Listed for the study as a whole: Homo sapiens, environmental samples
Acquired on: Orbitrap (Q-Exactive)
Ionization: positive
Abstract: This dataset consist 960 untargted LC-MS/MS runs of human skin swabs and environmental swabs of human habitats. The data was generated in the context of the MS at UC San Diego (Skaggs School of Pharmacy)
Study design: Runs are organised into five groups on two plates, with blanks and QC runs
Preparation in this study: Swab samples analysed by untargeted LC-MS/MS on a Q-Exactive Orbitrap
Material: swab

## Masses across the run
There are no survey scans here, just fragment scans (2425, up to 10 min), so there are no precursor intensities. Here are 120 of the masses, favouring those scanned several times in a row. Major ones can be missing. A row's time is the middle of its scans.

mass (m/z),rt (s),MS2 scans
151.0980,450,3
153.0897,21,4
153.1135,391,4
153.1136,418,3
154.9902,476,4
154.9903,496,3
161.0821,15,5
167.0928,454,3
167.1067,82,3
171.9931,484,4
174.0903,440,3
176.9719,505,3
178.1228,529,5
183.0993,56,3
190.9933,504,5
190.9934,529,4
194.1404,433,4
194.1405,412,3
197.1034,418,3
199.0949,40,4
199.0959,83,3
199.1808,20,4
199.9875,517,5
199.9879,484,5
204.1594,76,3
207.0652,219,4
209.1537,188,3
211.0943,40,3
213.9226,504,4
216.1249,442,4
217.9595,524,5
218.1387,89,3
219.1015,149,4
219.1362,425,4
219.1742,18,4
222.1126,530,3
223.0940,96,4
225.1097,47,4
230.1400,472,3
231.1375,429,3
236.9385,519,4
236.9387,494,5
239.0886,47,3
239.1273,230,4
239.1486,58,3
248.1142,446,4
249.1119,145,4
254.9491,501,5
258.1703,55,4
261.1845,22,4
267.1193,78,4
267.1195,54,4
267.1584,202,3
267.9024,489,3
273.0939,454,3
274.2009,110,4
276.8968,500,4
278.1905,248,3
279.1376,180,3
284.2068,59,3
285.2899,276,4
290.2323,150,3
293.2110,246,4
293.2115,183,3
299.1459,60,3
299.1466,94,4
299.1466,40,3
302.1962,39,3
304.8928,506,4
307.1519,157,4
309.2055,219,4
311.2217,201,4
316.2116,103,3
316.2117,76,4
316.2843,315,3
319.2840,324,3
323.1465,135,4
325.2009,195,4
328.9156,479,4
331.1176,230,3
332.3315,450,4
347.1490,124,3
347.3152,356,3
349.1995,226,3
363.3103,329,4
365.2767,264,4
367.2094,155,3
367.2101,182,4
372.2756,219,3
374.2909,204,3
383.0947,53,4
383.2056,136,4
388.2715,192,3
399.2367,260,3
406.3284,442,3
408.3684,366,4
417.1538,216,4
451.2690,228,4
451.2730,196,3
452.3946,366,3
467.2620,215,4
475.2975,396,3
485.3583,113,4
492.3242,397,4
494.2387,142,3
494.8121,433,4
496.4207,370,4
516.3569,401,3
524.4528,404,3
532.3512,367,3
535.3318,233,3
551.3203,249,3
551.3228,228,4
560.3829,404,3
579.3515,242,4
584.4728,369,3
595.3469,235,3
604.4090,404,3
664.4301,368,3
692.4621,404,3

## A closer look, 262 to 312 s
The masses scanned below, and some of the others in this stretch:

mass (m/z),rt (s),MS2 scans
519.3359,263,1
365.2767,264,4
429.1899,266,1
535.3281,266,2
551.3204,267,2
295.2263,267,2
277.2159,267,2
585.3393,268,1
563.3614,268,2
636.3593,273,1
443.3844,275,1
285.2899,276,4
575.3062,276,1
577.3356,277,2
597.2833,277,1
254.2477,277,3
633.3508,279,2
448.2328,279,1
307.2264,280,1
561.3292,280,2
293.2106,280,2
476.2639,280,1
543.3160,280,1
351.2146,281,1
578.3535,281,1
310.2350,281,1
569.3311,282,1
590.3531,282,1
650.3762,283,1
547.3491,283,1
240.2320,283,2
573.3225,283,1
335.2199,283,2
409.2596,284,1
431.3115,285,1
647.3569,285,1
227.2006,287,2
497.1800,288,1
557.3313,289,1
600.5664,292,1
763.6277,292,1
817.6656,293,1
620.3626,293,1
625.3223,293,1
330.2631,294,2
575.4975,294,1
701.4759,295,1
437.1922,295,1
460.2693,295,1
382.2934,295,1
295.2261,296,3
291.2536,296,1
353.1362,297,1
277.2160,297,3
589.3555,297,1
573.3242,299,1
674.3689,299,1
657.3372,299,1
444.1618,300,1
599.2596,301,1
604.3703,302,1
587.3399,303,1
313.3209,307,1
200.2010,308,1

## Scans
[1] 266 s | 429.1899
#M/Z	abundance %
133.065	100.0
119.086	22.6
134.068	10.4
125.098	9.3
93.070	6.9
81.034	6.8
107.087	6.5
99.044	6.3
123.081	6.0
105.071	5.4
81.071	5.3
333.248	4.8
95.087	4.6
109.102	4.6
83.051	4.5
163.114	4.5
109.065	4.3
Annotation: Peaks explained: 133.065 C9H9O+, 119.086 C9H11+. Composition C24H29O7+; not identified further. Confidence 0.93.

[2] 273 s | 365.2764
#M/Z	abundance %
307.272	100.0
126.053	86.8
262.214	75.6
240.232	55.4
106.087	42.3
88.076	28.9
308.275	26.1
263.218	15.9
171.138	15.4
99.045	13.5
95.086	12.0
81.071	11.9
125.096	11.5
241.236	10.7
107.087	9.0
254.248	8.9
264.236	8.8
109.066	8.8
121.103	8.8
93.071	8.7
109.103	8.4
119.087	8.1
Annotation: Low-mass fragments fit 171.138 C10H19O2+, 106.087 C4H12NO2+, 99.045 C5H7O2+, 95.086 C7H11+, 88.076 C4H10NO+. No confident formula. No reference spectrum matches.

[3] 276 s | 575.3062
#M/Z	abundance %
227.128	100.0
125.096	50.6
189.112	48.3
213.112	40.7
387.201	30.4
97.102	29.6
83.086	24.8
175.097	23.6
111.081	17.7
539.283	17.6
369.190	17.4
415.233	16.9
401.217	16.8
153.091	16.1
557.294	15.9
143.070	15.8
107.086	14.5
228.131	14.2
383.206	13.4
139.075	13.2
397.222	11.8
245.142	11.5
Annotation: Fragment formulas: 227.128 C12H19O4+, 213.112 C11H17O4+, 189.112 C9H17O4+, 125.096 C8H13O+. Composition C28H47O12+; not identified further. Confidence 1.00. Likely class: Glycerolipids.

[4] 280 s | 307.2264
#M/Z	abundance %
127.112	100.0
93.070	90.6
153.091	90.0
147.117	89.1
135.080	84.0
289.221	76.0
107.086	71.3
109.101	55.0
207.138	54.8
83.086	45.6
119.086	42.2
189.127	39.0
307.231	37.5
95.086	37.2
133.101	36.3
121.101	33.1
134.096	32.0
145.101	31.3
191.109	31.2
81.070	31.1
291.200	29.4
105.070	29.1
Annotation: Assigned product ions: 153.091 C9H13O2+, 127.112 C8H15O+, 93.070 C7H9+. C19H31O3+; most likely C19H30O3 as [M+H]+. No structure assigned. Confidence 0.80.

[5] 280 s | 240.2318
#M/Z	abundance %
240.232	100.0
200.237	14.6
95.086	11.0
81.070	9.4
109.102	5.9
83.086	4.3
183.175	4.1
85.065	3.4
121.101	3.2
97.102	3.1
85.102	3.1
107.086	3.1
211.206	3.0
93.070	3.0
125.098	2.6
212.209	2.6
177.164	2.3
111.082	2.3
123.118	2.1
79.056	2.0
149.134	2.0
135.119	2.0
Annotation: Composition C15H30NO+; not identified further. This scan alone may not settle the call. Confidence 0.97.

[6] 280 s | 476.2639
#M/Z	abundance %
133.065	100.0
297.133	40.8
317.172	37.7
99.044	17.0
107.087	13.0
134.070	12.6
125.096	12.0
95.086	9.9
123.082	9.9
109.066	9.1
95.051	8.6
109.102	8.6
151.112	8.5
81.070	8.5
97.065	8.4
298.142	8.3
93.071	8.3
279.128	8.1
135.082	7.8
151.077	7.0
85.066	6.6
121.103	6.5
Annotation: Low-mass fragments fit 151.112 C10H15O+, 125.096 C8H13O+, 109.102 C8H13+, 99.044 C5H7O2+, 95.086 C7H11+. No confident formula. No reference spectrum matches.

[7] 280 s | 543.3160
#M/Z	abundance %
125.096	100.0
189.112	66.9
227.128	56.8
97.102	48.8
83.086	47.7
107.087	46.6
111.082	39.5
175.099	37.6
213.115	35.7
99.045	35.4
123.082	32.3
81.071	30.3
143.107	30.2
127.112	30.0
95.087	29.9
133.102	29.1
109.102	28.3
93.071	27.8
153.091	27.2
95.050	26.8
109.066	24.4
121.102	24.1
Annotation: Assigned ions: 227.128 C12H19O4+, 189.112 C9H17O4+, 125.096 C8H13O+, 99.045 C5H7O2+, 97.102 C7H13+, 83.086 C6H11+. Ion formula probably C28H47O10+. Confidence 0.88.

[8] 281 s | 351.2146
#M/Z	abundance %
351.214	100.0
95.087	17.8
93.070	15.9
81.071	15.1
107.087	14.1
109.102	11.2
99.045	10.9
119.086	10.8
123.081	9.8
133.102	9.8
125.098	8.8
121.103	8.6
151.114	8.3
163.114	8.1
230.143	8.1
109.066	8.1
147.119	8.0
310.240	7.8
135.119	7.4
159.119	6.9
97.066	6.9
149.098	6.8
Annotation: Peaks explained: 109.102 C8H13+, 93.070 C7H9+. Ion formula probably C18H32NaO5+.

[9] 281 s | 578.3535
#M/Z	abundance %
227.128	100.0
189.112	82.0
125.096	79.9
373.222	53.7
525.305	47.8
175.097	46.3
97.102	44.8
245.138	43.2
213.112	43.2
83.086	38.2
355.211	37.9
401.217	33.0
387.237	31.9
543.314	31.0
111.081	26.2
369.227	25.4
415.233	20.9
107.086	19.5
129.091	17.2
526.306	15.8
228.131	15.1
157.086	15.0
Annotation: Assigned ions: 227.128 C12H19O4+, 189.112 C9H17O4+. Ion formula probably C28H52NO11+.

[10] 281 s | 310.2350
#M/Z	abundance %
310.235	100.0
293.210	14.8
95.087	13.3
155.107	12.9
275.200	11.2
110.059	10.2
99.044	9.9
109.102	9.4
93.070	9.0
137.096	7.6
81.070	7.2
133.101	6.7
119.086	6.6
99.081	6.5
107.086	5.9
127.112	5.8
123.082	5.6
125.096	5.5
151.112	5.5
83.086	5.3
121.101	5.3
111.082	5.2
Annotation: Composition C16H33NNaO3+; not identified further. Another ion of the same compound would help confirm this. Confidence 0.97.

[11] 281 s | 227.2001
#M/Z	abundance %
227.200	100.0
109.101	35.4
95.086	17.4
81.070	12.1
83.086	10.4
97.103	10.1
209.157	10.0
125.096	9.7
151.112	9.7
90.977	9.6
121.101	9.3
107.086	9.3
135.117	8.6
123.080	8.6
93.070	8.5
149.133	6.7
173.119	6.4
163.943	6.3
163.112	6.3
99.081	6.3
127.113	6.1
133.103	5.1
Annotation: Peaks explained: 109.101 C8H13+, 95.086 C7H11+, 81.070 C6H9+. C14H27O2+; most likely C14H26O2 as [M+H]+. No structure assigned. Confidence 0.77.

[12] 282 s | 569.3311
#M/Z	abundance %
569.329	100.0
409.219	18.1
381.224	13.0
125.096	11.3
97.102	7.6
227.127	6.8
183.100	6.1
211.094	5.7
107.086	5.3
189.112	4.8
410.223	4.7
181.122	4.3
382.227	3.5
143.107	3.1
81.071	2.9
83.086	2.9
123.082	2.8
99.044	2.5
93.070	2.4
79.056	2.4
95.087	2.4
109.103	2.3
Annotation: Assigned ions: 409.219 C20H34NaO7+, 381.224 C19H34NaO6+. Ion formula probably C28H50NaO10+.

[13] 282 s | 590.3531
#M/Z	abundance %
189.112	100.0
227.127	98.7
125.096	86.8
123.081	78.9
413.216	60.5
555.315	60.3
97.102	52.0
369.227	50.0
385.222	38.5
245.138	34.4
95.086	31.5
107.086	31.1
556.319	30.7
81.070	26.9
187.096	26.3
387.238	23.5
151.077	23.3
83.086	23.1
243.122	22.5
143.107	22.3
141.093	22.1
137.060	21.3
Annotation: Assigned product ions: 227.127 C12H19O4+, 189.112 C9H17O4+. Ion formula probably C29H52NO11+. Confidence 0.67.

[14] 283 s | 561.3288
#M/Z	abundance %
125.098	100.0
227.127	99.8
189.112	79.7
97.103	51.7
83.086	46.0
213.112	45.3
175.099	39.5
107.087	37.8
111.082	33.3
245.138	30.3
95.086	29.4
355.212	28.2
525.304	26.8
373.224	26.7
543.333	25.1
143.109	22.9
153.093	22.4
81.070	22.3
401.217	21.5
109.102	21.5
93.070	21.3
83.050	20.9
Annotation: Fragments: 227.127 C12H19O4+, 189.112 C9H17O4+, 83.086 C6H11+. Composition C28H49O11+; not identified further.

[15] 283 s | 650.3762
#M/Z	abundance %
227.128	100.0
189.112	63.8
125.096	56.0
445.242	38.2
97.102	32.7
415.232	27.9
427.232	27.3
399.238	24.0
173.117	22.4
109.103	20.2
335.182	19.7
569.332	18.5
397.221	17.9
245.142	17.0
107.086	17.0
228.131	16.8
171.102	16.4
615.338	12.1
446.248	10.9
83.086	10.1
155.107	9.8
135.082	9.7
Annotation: Fragments: 227.128 C12H19O4+, 189.112 C9H17O4+, 125.096 C8H13O+. Ion formula probably C31H56NO13+.

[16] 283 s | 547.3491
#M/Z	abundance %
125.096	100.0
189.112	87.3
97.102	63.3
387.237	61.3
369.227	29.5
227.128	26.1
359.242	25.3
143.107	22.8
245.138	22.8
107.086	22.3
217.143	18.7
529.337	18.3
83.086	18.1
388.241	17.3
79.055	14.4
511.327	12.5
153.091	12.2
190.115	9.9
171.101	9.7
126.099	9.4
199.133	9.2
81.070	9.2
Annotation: Fragments: 189.112 C9H17O4+, 125.096 C8H13O+. C28H51O10+; most likely C28H50O10 as [M+H]+. No structure assigned. Confidence 0.85.

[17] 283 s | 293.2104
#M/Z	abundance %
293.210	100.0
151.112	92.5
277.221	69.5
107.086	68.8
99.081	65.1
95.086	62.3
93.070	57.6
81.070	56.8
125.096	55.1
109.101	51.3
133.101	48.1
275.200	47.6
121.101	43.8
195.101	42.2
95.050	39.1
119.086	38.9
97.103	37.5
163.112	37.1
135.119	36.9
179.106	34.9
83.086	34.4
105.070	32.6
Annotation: Neutral losses: H2O to 275.200. Assigned product ions: 151.112 C10H15O+, 107.086 C8H11+. C18H29O3+; most likely C18H28O3 as [M+H]+. No structure assigned. Confidence 0.82.

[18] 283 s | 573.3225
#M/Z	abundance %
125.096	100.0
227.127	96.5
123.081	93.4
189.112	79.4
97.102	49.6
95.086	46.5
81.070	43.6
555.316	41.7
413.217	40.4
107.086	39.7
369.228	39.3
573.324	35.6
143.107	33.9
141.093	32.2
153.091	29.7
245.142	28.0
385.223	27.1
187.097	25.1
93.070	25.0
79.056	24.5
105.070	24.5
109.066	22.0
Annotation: Low-mass fragments fit 125.096 C8H13O+, 123.081 C8H11O+, 97.102 C7H13+, 95.086 C7H11+, 81.070 C6H9+. No confident formula. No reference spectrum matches.

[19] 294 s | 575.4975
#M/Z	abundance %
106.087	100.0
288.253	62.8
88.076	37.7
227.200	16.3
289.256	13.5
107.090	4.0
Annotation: Peaks explained: 288.253 C16H34NO3+, 106.087 C4H12NO2+. Composition C32H67N2O6+; not identified further. Confidence 0.99. Likely class: Fatty Acyls.

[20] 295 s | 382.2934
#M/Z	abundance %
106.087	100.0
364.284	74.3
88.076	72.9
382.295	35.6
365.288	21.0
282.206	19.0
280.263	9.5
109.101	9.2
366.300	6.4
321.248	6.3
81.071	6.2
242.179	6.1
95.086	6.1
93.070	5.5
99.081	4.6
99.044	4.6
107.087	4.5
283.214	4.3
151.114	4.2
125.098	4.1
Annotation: Fragments: 364.284 C22H38NO3+, 282.206 C16H28NO3+, 280.263 C18H34NO+, 109.101 C8H13+, 106.087 C4H12NO2+, 88.076 C4H10NO+. Composition C22H40NO4+; not identified further. Confidence 1.00. Likely class: Fatty Acyls.

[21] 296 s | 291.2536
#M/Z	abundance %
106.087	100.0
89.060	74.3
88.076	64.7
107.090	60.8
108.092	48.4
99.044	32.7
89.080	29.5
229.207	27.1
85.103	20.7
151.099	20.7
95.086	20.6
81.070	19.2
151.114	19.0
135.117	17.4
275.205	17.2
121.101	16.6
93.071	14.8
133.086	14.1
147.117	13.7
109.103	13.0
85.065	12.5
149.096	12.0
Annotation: Low-mass fragments fit 133.086 C6H13O3+, 89.060 C4H9O2+, 88.076 C4H10NO+, 85.065 C5H9O+, 81.070 C6H9+. Often a marker: 89.060 (polyethylene glycol unit); isomers are possible. No confident formula. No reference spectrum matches.

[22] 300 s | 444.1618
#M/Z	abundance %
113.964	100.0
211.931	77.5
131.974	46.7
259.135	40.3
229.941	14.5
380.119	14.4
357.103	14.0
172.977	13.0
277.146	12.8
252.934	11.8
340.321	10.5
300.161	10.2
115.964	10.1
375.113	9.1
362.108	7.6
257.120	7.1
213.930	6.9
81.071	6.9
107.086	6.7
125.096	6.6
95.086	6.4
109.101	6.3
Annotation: Low-mass fragments fit 125.096 C8H13O+, 109.101 C8H13+, 107.086 C8H11+, 95.086 C7H11+, 81.071 C6H9+. No confident formula. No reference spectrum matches.

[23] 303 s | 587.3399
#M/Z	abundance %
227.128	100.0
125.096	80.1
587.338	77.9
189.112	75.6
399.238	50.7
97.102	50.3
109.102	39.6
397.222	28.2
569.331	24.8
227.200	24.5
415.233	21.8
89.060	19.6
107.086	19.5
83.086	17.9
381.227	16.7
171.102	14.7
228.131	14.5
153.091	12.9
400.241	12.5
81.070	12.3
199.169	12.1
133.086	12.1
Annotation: Assigned ions: 227.128 C12H19O4+, 125.096 C8H13O+. Best formula C26H46N6O9 as [M+H]+; not identified further.

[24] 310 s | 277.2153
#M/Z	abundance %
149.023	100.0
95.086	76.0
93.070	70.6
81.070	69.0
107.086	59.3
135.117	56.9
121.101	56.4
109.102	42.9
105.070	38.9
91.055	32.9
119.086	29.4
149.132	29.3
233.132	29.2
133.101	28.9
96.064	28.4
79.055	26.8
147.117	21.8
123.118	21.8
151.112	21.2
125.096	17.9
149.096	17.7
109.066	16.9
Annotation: Low-mass fragments fit 135.117 C10H15+, 107.086 C8H11+, 95.086 C7H11+, 93.070 C7H9+, 81.070 C6H9+. No confident formula. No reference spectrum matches.

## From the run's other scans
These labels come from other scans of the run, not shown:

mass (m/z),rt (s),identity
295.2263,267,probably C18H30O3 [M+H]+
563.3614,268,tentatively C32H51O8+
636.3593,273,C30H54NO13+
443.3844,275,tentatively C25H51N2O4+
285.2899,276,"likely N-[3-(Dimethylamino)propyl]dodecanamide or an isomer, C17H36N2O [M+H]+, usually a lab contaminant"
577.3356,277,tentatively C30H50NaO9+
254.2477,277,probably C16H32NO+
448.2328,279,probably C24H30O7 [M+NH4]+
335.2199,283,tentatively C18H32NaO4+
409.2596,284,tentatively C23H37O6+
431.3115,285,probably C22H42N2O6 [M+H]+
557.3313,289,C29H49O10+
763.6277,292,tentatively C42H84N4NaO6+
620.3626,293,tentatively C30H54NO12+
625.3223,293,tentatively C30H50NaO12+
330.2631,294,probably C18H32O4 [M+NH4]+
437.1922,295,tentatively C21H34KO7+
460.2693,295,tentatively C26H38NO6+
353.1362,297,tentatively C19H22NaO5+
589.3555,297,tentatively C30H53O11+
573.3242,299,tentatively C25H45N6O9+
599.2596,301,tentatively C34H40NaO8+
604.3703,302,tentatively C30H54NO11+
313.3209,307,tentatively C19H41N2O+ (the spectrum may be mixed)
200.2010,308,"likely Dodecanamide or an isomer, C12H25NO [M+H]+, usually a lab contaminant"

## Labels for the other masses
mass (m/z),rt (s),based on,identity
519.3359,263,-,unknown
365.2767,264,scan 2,unknown
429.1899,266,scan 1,C24H29O7+
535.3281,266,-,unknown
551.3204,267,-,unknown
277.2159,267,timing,probably [M+H-H2O]+ of the molecule that gives 295.2263 (C18H30O3)
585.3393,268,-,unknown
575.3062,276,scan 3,C28H47O12+
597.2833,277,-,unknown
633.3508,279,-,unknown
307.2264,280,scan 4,probably C19H30O3 [M+H]+
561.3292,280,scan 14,probably C28H49O11+
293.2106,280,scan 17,probably C18H28O3 [M+H]+
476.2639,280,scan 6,unknown
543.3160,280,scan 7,tentatively C28H47O10+
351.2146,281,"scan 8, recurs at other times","tentatively C18H32NaO5+ (perhaps background, or a peak's tail)"
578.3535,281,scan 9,tentatively C28H52NO11+
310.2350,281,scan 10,probably C16H33NNaO3+
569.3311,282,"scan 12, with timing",probably [M+Na]+ of the molecule that gives 547.3491 (C28H50O10)
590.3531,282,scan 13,tentatively C29H52NO11+
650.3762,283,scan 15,tentatively C31H56NO13+
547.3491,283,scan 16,probably C28H50O10 [M+H]+
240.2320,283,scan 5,probably C15H30NO+
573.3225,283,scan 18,unknown
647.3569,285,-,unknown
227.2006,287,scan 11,probably C14H26O2 [M+H]+
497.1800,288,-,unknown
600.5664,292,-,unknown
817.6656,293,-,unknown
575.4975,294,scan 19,C32H67N2O6+
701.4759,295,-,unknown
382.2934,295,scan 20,C22H40NO4+
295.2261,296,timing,probably [M+H-H2O]+ of the molecule that gives 330.2631 (C18H32O4)
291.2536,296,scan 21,unknown
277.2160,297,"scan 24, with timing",probably [M+H-2H2O]+ of the molecule that gives 330.2631 (C18H32O4)
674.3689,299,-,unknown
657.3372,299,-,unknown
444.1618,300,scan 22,unknown
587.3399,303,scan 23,probably C26H46N6O9 [M+H]+

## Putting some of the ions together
- At 267 s, 2 masses probably come from one molecule, C18H30O3: 295.2263 [M+H]+ and 277.2159 [M+H-H2O]+.
- At 283 s, 2 masses probably come from one molecule, C28H50O10: 547.3491 [M+H]+ and 569.3311 [M+Na]+.
- At 294 s, 3 masses probably come from one molecule, C18H32O4: 330.2631 [M+NH4]+, 295.2261 [M+H-H2O]+ and 277.2160 [M+H-2H2O]+.